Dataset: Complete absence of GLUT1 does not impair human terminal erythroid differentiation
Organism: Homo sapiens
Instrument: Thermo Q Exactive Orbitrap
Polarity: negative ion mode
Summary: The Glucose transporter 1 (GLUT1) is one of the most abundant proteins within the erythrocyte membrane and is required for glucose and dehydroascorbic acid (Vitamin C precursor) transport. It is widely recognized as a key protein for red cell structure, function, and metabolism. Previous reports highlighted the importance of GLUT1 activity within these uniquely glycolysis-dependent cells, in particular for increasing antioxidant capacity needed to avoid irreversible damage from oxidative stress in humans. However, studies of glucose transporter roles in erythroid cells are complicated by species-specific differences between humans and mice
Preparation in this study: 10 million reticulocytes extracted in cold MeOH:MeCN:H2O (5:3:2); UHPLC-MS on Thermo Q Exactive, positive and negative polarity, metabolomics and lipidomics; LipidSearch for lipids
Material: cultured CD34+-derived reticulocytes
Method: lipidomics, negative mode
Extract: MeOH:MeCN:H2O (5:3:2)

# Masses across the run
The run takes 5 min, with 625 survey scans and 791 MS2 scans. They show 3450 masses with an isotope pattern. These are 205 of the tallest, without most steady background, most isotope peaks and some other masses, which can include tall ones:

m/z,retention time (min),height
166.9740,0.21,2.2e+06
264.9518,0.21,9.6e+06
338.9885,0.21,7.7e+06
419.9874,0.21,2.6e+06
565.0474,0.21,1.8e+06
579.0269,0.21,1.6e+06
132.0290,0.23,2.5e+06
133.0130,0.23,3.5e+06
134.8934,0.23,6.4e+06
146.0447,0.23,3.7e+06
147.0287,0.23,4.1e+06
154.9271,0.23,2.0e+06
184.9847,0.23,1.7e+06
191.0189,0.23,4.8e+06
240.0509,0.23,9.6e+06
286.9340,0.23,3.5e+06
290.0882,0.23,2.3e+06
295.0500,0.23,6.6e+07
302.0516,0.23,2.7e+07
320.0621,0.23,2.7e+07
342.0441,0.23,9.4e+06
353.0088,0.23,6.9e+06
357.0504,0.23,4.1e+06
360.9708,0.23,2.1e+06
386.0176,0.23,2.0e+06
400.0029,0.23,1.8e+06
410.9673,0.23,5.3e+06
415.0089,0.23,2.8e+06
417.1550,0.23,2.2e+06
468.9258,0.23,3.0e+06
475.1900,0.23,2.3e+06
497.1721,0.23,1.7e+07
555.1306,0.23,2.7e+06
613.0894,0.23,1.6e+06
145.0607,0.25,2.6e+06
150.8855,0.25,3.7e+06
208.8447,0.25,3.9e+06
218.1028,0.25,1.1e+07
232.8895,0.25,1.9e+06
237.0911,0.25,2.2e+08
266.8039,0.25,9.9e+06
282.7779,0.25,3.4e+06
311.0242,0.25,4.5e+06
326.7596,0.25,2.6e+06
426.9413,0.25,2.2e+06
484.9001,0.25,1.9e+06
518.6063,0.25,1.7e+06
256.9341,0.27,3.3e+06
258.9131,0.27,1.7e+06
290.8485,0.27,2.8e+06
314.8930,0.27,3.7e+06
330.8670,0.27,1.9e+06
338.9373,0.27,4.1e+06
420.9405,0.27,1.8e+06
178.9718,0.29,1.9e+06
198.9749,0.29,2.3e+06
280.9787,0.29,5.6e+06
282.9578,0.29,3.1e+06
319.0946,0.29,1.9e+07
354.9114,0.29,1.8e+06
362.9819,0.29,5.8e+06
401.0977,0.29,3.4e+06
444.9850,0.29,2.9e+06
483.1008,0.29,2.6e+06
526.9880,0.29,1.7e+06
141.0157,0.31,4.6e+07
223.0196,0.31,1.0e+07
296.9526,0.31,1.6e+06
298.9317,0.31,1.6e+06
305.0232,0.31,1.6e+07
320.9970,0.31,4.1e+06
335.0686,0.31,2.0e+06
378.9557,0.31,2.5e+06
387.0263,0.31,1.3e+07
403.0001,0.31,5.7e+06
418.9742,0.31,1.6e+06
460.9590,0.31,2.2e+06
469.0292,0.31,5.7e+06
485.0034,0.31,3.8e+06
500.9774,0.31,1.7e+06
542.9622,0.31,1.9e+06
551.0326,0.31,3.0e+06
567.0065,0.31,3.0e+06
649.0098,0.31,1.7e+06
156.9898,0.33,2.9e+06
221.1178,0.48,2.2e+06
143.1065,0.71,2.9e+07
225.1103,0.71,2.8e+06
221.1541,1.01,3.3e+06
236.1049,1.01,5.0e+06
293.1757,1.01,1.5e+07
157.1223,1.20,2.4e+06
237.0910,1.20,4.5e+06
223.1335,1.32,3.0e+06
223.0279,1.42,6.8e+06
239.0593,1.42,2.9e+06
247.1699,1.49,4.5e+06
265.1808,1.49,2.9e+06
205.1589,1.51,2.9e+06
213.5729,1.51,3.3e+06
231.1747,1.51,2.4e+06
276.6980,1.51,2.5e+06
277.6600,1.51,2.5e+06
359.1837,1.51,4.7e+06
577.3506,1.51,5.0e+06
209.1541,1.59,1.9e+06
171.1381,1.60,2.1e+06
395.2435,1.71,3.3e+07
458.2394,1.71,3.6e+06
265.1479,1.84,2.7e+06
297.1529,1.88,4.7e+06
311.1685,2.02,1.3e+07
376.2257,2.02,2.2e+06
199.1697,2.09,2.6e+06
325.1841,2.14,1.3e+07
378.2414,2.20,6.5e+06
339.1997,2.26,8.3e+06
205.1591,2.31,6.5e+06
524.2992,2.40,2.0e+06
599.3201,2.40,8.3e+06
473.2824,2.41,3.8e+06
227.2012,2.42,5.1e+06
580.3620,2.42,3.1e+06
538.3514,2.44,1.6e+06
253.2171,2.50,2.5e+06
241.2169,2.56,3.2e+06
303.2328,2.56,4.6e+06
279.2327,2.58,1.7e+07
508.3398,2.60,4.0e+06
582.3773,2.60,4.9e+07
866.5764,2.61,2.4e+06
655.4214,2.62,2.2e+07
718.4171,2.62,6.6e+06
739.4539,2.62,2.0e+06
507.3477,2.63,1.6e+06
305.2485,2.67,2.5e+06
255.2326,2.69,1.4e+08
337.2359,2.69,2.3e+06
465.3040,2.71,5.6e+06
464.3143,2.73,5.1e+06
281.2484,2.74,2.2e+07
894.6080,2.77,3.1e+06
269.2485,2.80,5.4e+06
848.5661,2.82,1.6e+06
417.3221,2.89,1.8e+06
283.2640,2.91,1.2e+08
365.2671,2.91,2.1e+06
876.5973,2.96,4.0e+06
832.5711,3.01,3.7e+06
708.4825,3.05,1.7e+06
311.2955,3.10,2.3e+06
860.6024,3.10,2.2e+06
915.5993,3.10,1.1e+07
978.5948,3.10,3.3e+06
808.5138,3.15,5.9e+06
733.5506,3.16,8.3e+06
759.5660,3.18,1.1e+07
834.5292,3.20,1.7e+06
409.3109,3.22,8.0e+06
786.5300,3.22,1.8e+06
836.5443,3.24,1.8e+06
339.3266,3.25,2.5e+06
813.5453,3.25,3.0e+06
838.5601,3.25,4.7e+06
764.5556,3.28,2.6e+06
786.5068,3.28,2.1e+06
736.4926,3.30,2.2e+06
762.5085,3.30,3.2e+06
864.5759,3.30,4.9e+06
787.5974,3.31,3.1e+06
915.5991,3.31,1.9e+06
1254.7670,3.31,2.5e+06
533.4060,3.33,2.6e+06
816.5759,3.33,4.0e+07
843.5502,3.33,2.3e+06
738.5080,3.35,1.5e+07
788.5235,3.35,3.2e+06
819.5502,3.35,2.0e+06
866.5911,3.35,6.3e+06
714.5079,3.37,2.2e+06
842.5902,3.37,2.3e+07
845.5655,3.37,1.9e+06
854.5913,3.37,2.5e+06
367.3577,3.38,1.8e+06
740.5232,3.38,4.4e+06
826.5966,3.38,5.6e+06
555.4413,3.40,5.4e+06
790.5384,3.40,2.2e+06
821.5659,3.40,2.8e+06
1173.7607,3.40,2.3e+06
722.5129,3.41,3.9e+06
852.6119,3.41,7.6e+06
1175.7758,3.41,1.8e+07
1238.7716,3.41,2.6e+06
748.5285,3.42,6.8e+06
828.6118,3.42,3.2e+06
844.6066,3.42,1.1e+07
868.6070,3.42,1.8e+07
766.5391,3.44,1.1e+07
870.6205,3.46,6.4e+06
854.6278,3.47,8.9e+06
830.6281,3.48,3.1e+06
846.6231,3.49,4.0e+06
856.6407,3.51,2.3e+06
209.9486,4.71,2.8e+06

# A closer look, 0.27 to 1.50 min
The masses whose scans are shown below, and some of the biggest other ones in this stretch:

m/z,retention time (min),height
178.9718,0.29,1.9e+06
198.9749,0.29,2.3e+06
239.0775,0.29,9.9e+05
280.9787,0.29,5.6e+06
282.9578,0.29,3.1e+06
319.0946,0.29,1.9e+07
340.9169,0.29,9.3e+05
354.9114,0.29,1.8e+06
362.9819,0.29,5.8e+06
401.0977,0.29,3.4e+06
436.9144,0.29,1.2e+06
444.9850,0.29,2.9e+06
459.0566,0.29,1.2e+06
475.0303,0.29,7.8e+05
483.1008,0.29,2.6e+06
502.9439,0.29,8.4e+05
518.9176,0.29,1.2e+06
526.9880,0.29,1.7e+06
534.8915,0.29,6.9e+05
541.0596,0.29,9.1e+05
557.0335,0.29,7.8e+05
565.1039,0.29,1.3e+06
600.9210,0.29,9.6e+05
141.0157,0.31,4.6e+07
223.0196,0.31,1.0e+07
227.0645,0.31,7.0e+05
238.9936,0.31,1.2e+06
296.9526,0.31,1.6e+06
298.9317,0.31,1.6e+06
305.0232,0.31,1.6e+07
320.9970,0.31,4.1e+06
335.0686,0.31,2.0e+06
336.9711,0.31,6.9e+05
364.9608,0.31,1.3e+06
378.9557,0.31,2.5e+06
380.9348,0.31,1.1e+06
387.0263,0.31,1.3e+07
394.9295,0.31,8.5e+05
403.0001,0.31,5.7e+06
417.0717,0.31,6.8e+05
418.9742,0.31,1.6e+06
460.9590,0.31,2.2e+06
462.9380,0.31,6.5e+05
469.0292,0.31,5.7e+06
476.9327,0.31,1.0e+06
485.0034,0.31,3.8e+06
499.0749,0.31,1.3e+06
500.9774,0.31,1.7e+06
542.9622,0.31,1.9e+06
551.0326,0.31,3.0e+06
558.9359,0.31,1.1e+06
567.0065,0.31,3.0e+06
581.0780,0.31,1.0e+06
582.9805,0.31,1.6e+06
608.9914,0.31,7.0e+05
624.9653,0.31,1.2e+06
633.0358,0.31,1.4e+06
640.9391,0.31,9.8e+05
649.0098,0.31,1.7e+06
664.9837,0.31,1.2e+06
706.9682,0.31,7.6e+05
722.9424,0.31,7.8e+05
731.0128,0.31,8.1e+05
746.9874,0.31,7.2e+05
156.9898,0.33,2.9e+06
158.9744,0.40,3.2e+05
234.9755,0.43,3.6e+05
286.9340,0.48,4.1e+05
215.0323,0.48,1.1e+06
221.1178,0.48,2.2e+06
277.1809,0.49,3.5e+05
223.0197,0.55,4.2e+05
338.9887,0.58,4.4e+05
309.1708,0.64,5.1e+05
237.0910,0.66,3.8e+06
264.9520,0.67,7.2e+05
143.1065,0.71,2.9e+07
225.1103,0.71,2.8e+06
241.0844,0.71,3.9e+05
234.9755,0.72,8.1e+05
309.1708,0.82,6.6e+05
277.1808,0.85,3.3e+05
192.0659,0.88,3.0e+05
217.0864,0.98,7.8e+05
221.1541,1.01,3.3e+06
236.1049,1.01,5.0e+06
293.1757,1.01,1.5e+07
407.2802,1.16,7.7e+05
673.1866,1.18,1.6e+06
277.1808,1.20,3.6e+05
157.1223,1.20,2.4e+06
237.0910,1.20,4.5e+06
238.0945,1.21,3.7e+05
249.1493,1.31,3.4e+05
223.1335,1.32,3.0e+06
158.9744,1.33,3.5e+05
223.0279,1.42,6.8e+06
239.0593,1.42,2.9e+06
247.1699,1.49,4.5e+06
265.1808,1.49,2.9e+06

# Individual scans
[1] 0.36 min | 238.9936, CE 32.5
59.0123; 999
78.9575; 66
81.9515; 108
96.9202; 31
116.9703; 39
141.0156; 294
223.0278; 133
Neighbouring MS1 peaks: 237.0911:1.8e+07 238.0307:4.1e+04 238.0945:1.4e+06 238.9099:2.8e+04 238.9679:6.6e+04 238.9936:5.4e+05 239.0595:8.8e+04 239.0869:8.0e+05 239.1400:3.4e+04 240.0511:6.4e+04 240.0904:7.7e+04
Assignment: Reads as salt cluster ion (C4H9O8PNa-). Estimated probability 0.97. The spectrum may be mixed.

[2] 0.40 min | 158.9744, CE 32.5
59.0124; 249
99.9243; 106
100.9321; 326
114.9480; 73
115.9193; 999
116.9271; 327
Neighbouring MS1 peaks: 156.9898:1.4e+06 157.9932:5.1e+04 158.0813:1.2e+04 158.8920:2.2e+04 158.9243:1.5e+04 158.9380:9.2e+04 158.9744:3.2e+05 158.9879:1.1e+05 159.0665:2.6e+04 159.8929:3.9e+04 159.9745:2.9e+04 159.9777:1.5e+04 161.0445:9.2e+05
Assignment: Reads as inorganic or metal-containing ion. Estimated probability 0.80. The spectrum may be mixed.

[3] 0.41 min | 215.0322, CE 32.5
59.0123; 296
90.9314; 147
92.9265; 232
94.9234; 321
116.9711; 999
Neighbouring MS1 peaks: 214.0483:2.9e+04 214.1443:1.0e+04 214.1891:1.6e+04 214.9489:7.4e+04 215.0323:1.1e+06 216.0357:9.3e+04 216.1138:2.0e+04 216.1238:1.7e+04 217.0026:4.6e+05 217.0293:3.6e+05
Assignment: Reads as inorganic or metal-containing ion. Estimated probability 0.80.

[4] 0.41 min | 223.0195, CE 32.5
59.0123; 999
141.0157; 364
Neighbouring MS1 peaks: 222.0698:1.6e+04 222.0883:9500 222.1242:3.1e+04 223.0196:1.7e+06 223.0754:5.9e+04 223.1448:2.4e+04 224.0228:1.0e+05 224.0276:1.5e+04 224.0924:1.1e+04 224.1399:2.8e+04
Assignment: Reads as salt cluster ion (C6H9O6Na2-). Estimated probability 0.97.

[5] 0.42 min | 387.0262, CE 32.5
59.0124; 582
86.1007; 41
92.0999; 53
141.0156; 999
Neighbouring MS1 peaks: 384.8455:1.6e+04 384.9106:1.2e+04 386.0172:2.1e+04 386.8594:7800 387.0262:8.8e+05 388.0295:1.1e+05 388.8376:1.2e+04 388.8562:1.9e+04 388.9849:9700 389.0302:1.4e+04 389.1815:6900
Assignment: Reads as salt cluster ion (C10H15O10Na4-). A better scan would help confirm this. Estimated probability 0.79.

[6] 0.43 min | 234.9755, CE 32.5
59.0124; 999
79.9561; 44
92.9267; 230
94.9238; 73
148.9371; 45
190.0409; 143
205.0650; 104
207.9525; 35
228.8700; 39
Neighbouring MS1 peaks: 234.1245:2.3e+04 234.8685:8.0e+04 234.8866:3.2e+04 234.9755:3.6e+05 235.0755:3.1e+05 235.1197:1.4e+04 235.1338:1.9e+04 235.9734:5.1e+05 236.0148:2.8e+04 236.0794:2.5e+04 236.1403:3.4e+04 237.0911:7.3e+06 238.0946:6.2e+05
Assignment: Reads as inorganic or metal-containing ion. A better scan would help confirm this. Estimated probability 0.78. The spectrum may be mixed.

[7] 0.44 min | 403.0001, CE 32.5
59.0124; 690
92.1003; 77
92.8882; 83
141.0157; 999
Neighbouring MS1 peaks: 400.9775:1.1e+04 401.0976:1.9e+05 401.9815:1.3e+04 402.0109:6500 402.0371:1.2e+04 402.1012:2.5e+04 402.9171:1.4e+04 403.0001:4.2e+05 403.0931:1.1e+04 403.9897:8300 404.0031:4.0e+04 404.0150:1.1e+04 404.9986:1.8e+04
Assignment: Reads as salt cluster ion (C8H15O12PNa3-). A better scan would help confirm this. Estimated probability 0.95.

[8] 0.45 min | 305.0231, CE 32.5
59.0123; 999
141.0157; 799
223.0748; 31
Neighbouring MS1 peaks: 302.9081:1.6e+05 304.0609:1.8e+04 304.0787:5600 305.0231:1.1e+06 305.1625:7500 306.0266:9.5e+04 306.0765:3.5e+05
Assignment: Reads as salt cluster ion (C8H12O8Na3-). Estimated probability 0.96.

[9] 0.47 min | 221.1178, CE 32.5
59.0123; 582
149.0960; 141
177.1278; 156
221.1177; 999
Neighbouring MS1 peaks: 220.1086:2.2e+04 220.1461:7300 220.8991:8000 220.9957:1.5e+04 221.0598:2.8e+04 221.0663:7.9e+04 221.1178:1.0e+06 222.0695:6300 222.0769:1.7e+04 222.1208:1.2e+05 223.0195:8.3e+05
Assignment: Likely formula C13H18O3 ([M-H]-, ion C13H17O3-).

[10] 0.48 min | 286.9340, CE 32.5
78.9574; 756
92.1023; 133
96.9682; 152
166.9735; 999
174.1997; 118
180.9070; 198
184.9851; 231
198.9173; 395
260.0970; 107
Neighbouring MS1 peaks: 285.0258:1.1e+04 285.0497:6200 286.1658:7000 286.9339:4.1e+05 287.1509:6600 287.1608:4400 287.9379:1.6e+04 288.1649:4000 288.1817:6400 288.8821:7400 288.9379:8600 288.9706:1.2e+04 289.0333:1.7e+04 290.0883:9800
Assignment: Composition C3H6NaO10P2-; not identified further. This ion alone may not settle the call.

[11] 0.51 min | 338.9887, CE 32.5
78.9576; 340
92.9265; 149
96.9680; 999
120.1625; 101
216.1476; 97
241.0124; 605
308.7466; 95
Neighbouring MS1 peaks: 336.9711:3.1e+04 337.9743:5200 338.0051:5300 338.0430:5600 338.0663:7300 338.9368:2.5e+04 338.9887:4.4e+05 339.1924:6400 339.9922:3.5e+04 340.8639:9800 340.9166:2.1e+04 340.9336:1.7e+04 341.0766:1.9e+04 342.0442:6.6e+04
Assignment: Composition C6H13O12P2-; not identified further. A better scan would help confirm this. Some main peaks are unassigned, so the spectrum may be mixed.

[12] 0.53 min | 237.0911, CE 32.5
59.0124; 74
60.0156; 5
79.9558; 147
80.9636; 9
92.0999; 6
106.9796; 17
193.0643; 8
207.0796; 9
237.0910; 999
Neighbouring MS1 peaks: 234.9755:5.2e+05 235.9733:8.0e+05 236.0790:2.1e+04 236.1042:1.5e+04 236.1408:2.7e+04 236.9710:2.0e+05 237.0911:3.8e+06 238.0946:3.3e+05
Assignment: Likely 4-(2-Hydroxyethyl)-1-piperazineethanesulfonic acid, O=S(=O)(O)CCN1CCN(CCO)CC1 (C8H18N2O4S, [M-H]-).

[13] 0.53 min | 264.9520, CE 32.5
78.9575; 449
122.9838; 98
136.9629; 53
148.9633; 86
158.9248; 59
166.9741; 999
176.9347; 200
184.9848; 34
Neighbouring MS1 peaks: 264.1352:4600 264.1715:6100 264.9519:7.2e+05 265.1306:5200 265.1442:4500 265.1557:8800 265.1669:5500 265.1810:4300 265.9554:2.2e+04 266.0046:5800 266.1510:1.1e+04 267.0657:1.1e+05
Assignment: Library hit: 2,3-bisphospho-D-glycerate; C3H8O10P2; [M-H]-; C(OP(=O)(O)O)C(OP(=O)(O)O)C(=O)O. Stereochemistry is not determined. Compound class: Organic oxygen compounds / Organooxygen compounds.
Peak assignments:
- 158.9248 HO6P2-
- 166.9741 C3H4O6P- loss of H3PO4
- 176.9347 H3O7P2- loss of C3H4O3
- 184.9848 C3H6O7P- loss of HPO3

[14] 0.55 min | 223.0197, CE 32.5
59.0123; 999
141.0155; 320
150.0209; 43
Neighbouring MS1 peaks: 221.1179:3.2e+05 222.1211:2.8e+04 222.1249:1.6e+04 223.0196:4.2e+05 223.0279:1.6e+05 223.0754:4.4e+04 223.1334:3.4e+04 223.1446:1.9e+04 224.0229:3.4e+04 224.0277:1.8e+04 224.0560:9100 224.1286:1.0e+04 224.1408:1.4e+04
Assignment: Reads as salt cluster ion (C6H9O6Na2-). Estimated probability 0.97.

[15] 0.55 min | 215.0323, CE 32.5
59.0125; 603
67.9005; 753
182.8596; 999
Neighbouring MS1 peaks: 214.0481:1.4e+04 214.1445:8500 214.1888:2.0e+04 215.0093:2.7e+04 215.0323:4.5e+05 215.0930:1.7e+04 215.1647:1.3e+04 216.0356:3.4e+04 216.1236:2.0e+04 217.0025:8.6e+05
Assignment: Reads as inorganic or metal-containing ion. A better scan would help confirm this. Estimated probability 0.78.

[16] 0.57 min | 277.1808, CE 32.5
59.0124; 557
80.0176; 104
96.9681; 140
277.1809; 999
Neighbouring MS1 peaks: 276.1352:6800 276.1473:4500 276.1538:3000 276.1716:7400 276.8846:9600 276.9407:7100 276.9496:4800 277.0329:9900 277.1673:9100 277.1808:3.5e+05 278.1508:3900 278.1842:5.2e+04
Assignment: Ion formula probably C17H25O3-.

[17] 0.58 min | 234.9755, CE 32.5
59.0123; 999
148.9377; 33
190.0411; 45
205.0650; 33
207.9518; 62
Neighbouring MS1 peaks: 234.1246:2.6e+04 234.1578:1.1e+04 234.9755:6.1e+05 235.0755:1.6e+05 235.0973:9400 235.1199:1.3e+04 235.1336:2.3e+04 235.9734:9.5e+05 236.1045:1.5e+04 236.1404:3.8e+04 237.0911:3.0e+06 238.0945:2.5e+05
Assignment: Reads as inorganic or metal-containing ion. A better scan would help confirm this. Estimated probability 0.78.

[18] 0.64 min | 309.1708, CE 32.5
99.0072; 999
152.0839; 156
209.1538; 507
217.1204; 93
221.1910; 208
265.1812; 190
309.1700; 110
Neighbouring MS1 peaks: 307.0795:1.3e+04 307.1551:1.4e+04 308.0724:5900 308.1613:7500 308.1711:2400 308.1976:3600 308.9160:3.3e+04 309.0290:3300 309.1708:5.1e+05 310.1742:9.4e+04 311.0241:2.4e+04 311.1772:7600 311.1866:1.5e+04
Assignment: Ion formula probably C17H25O5-. A better scan would help confirm this.

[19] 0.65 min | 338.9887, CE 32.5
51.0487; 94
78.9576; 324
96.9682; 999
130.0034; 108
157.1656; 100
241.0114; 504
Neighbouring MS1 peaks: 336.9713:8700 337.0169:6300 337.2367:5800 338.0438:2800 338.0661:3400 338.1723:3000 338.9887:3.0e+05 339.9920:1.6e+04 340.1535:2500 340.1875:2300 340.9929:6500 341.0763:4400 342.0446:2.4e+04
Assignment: Composition C6H13O12P2-; not identified further. A better scan would help confirm this.

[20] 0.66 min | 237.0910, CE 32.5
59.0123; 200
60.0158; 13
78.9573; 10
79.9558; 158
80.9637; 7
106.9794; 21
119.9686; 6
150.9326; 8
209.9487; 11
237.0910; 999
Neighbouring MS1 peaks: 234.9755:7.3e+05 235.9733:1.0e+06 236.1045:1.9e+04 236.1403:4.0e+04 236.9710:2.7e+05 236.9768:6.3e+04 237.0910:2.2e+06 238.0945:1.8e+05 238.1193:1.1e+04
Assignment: Likely 4-(2-Hydroxyethyl)-1-piperazineethanesulfonic acid, O=S(=O)(O)CCN1CCN(CCO)CC1 (C8H18N2O4S, [M-H]-).

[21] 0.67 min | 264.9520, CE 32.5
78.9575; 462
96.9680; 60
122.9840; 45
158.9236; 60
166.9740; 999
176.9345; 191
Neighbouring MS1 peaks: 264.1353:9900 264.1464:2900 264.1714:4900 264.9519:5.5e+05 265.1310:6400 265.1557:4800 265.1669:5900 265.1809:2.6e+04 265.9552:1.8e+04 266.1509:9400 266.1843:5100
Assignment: Likely 2,3-Bisphosphoglyceric acid, O=C(O)C(COP(=O)(O)O)OP(=O)(O)O (C3H8O10P2, [M-H]-). Estimated probability 0.81. Class: Organooxygen compounds.
Peak assignments:
- 122.9840 C2H4O4P-
- 166.9740 C3H4O6P- loss of H3PO4
- 176.9345 H3O7P2- loss of C3H4O3
Chance of each structure for C3H8O10P2 [M-H]-:
- 2,3-Bisphosphoglyceric acid, O=C(O)C(COP(=O)(O)O)OP(=O)(O)O: 0.81
- O=C(O)C(CO)OP(=O)(O)OP(=O)(O)O: 0.03
- not listed: 0.16

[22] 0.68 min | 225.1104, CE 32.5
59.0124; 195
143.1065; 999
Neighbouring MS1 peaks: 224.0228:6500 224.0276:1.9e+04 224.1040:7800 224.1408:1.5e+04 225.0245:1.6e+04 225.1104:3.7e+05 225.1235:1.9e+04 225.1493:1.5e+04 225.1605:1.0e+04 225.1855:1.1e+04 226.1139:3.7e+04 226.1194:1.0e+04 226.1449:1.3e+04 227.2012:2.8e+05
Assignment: Ion formula probably C10H18NaO4-. This ion alone may not settle the call. Estimated probability 0.72.
Peak assignments:
- 143.1065 C8H15O2- loss of C2H3NaO2

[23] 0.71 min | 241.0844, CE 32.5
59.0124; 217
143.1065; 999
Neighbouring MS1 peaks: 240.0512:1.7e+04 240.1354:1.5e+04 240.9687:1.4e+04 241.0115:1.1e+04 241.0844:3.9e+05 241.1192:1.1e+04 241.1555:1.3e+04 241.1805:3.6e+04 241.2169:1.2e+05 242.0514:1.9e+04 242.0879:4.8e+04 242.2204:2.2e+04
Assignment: Ion formula probably C8H18O6P-. Estimated probability 0.63.
Peak assignments:
- 143.1065 C8H15O2- loss of H3PO4

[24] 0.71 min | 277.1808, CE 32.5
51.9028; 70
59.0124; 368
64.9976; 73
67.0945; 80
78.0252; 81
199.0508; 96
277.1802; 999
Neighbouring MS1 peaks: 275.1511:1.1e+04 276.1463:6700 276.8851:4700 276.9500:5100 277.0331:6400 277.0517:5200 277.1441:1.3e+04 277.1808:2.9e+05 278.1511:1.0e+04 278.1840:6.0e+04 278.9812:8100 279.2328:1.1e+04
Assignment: Ion formula probably C17H25O3-.

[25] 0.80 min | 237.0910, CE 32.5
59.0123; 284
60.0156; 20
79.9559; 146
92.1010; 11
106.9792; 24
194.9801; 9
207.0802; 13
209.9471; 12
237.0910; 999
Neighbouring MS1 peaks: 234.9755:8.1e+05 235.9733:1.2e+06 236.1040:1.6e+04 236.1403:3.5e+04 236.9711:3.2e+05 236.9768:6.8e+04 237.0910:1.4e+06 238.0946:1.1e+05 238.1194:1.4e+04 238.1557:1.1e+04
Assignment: Likely 4-(2-Hydroxyethyl)-1-piperazineethanesulfonic acid, O=S(=O)(O)CCN1CCN(CCO)CC1 (C8H18N2O4S, [M-H]-).

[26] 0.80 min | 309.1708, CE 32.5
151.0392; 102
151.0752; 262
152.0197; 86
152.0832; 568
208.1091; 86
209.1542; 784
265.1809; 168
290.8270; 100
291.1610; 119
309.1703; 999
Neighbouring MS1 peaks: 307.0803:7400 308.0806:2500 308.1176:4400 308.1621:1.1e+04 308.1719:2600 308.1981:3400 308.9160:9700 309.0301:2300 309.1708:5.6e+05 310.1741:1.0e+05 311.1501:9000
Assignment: Likely formula C17H26O5 ([M-H]-, ion C17H25O5-). Estimated probability 0.92.
Peak assignments:
- 151.0392 C8H7O3-
- 151.0752 C9H11O2-
- 152.0832 C9H12O2-•
- 208.1091 C12H16O3-•
- 209.1542 C13H21O2-
- 309.1703 precursor

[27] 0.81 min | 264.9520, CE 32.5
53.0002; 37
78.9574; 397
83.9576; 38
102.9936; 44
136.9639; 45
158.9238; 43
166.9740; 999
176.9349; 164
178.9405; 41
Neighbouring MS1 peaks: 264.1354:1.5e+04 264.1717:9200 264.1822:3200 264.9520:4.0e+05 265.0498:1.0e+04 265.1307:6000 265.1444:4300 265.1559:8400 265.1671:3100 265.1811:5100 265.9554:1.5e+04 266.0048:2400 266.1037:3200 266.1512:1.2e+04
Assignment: Likely 2,3-Bisphosphoglyceric acid, O=C(O)C(COP(=O)(O)O)OP(=O)(O)O (C3H8O10P2, [M-H]-). Estimated probability 0.80. Class: Organooxygen compounds.
Peak assignments:
- 136.9639 C2H2O5P-
- 158.9238 HO6P2-
- 166.9740 C3H4O6P- loss of H3PO4
- 176.9349 H3O7P2- loss of C3H4O3
Chance of each structure for C3H8O10P2 [M-H]-:
- 2,3-Bisphosphoglyceric acid, O=C(O)C(COP(=O)(O)O)OP(=O)(O)O: 0.80
- O=C(O)C(CO)OP(=O)(O)OP(=O)(O)O: 0.03
- not listed: 0.17

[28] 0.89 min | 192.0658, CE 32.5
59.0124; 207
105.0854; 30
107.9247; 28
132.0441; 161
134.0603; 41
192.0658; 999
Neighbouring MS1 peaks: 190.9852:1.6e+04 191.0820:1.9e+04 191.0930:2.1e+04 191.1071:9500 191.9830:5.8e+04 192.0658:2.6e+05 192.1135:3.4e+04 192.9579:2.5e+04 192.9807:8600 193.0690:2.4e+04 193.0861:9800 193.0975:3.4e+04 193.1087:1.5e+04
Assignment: Ion formula probably C10H10NO3-. A better scan would help confirm this.

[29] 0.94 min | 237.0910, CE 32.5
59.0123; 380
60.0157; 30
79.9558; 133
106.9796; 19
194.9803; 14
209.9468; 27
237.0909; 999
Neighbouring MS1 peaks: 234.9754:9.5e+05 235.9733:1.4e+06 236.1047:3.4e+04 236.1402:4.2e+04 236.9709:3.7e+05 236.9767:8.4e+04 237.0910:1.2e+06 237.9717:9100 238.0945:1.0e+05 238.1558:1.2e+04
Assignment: Likely 4-(2-Hydroxyethyl)-1-piperazineethanesulfonic acid, O=S(=O)(O)CCN1CCN(CCO)CC1 (C8H18N2O4S, [M-H]-).

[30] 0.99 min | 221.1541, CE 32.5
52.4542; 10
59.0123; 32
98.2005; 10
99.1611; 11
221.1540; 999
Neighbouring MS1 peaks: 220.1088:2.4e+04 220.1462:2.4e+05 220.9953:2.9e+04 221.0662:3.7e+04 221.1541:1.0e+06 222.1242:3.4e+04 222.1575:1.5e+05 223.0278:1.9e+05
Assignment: Composition C14H21O2-; not identified further. May be an in-source fragment.

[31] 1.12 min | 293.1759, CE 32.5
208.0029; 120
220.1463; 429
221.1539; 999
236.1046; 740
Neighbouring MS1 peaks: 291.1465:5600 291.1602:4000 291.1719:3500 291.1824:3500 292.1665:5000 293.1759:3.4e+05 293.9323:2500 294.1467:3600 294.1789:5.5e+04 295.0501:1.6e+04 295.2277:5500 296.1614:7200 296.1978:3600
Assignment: Likely formula C17H26O4 ([M-H]-, ion C17H25O4-). Estimated probability 0.98.
Peak assignments:
- 220.1463 C14H20O2-•
- 221.1539 C14H21O2- loss of C3H4O2
- 236.1046 C13H16O4-•
Chance of each structure for C17H26O4 [M-H]-:
- CC(C)(C)C1=CC(O)(CCC(=O)O)C=C(C(C)(C)C)C1=O: 0.32
- CCOC(=O)C1=CC(O)(C(C)(C)C)C(=O)C(C(C)(C)C)=C1: 0.04
- (3,5-ditert-butyl-4-hydroxyphenyl) 3-hydroxypropanoate, CC(C)(C)c1cc(OC(=O)CCO)cc(C(C)(C)C)c1O: 0.04
- not listed: 0.60

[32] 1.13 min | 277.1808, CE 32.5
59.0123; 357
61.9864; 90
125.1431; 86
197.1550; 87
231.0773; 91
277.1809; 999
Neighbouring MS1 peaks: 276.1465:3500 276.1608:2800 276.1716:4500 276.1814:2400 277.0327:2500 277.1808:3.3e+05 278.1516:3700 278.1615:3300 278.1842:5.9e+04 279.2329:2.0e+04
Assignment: Ion formula probably C17H25O3-.

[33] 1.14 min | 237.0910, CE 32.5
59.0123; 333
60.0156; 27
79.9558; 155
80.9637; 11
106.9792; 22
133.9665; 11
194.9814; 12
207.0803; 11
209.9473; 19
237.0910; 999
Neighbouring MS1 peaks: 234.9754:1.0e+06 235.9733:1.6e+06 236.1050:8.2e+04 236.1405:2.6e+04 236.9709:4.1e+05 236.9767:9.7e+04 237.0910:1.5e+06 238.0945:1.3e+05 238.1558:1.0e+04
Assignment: Likely 4-(2-Hydroxyethyl)-1-piperazineethanesulfonic acid, O=S(=O)(O)CCN1CCN(CCO)CC1 (C8H18N2O4S, [M-H]-).

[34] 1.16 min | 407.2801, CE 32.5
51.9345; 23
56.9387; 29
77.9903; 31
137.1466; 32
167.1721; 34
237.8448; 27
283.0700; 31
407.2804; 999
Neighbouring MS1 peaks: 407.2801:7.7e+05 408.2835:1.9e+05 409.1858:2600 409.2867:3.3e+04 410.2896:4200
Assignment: Ion formula probably C24H39O5-.

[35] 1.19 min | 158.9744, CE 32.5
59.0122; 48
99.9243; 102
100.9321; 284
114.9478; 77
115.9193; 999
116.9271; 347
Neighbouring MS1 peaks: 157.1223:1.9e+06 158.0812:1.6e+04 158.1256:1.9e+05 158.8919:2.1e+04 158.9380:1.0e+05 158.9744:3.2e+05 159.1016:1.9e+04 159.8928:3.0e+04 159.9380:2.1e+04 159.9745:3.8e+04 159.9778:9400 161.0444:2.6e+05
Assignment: Reads as inorganic or metal-containing ion. Estimated probability 0.80.

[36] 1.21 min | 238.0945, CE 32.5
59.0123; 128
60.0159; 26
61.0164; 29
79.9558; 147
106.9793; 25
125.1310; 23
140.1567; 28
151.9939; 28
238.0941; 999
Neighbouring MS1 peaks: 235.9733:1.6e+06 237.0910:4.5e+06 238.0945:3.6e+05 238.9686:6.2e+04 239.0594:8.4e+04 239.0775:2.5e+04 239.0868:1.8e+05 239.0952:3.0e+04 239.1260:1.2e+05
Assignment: Composition C8H17N2O4S-; not identified further. What was isolated is the M+1 isotope of that ion.

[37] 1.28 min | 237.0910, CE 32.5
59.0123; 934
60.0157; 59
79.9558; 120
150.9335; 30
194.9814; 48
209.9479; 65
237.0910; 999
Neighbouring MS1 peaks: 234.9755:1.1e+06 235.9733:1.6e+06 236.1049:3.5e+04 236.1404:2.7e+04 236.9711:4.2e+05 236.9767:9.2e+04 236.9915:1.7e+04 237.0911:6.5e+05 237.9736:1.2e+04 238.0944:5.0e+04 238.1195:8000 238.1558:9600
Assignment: Likely 4-(2-Hydroxyethyl)-1-piperazineethanesulfonic acid, O=S(=O)(O)CCN1CCN(CCO)CC1 (C8H18N2O4S, [M-H]-). Some main peaks are unassigned, so the spectrum may be mixed.

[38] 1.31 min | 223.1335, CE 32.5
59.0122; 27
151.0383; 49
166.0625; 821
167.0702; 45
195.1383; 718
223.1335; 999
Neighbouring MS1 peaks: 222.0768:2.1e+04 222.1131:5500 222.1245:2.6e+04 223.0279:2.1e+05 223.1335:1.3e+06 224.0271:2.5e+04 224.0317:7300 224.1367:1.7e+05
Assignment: Likely formula C13H20O3 ([M-H]-, ion C13H19O3-). Estimated probability 0.99.
Peak assignments:
- 166.0625 C9H10O3-•
- 167.0702 C9H11O3- loss of C4H8
- 195.1383 C12H19O2- loss of CO
- 223.1335 precursor

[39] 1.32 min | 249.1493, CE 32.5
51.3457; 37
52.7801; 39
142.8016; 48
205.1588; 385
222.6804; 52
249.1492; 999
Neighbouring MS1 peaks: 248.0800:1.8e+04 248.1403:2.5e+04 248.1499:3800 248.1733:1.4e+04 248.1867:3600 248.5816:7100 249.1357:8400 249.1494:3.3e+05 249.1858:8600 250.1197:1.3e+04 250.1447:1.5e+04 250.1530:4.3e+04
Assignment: Composition C15H21O3-; not identified further. A better scan would help confirm this. Estimated probability 0.97.
Peak assignments:
- 205.1588 C14H21O- loss of CO2
- 249.1492 precursor

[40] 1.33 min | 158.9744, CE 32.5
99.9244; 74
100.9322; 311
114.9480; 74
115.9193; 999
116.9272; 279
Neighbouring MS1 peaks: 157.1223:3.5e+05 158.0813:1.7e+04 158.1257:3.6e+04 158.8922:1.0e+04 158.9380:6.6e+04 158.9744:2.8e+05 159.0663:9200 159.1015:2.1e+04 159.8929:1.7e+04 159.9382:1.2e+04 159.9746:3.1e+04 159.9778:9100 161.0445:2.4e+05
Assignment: Reads as inorganic or metal-containing ion. Estimated probability 0.80.

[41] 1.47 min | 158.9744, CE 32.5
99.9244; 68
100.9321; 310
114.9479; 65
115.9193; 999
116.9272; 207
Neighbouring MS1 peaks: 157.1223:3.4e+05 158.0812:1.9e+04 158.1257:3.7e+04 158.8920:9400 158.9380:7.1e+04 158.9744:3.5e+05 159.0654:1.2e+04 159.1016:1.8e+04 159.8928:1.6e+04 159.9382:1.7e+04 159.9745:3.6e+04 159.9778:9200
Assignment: Reads as inorganic or metal-containing ion. Estimated probability 0.80.

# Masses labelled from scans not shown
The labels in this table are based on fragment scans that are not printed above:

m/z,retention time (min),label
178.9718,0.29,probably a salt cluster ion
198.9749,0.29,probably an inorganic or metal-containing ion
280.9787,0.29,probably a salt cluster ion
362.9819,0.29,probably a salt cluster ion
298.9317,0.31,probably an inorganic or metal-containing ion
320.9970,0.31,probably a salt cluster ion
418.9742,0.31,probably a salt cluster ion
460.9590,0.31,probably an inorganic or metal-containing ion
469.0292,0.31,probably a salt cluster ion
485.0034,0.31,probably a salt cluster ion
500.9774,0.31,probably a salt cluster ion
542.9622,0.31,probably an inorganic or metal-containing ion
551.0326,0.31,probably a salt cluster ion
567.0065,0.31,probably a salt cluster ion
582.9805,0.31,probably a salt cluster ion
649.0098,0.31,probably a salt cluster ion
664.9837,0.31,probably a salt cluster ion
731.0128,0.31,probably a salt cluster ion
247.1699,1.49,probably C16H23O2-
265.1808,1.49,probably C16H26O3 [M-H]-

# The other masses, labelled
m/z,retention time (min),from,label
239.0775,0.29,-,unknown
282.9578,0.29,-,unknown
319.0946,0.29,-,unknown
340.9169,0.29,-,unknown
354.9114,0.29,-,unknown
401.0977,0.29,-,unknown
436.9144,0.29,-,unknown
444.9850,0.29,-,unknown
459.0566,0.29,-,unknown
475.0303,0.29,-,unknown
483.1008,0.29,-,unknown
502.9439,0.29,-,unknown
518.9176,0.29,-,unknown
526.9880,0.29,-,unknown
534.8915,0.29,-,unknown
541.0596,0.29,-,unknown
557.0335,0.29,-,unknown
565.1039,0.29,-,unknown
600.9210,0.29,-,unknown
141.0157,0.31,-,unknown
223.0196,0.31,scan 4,probably a salt cluster ion
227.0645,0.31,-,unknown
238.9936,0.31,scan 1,probably a salt cluster ion
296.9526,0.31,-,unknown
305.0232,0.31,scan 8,probably a salt cluster ion
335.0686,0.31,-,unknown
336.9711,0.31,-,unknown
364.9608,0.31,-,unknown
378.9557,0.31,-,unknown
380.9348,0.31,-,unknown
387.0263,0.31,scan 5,probably a salt cluster ion
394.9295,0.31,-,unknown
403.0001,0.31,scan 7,probably a salt cluster ion
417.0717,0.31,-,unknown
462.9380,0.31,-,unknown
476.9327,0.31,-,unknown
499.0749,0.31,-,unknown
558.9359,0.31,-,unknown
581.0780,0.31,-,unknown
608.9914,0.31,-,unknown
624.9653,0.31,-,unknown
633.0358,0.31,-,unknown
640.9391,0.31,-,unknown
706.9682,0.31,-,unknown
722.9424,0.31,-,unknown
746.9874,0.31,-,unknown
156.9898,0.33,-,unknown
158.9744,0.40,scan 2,probably an inorganic or metal-containing ion
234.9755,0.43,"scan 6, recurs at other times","probably an inorganic or metal-containing ion (perhaps background, or a peak's tail)"
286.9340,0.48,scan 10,probably C3H6NaO10P2-
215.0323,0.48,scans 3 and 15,probably an inorganic or metal-containing ion
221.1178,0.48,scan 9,probably C13H18O3 [M-H]-
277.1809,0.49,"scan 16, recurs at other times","tentatively C17H25O3- (perhaps background, or a peak's tail)"
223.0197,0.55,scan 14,probably a salt cluster ion
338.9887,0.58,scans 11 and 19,probably C6H13O12P2- (the spectrum may be mixed)
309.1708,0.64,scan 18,tentatively C17H25O5-
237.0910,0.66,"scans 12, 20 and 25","likely 4-(2-Hydroxyethyl)-1-piperazineethanesulfonic acid, C8H18N2O4S [M-H]-, usually a lab contaminant"
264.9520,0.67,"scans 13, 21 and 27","putatively 2,3-bisphospho-D-glycerate, C3H8O10P2 [M-H]-"
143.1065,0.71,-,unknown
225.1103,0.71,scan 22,tentatively C10H18NaO4-
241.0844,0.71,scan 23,tentatively C8H18O6P-
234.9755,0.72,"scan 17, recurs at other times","probably an inorganic or metal-containing ion (perhaps background, or a peak's tail)"
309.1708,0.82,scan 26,probably C17H26O5 [M-H]-
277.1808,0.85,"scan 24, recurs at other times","tentatively C17H25O3- (perhaps background, or a peak's tail)"
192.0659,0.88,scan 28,tentatively C10H10NO3-
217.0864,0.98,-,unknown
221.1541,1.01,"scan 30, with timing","C14H21O2-, probably an in-source fragment of the molecule that gives 293.1757 (C17H26O4)"
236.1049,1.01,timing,probably an in-source fragment of the molecule that gives 293.1757 (C17H26O4)
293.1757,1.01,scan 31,probably C17H26O4 [M-H]-
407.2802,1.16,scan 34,tentatively C24H39O5-
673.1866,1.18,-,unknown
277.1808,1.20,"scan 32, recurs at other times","tentatively C17H25O3- (perhaps background, or a peak's tail)"
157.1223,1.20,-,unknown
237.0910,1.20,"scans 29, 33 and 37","likely 4-(2-Hydroxyethyl)-1-piperazineethanesulfonic acid, C8H18N2O4S [M-H]-, usually a lab contaminant"
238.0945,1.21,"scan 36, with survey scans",probably an isotope peak of 237.0910
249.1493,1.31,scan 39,probably C15H21O3-
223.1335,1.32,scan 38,probably C13H20O3 [M-H]-
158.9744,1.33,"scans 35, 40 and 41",probably an inorganic or metal-containing ion
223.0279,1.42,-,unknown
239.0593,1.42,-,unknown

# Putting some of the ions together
- At 1.01 min, 3 masses probably come from one molecule, C17H26O4: 293.1757 [M-H]-, 221.1541 fragment and 236.1049 fragment.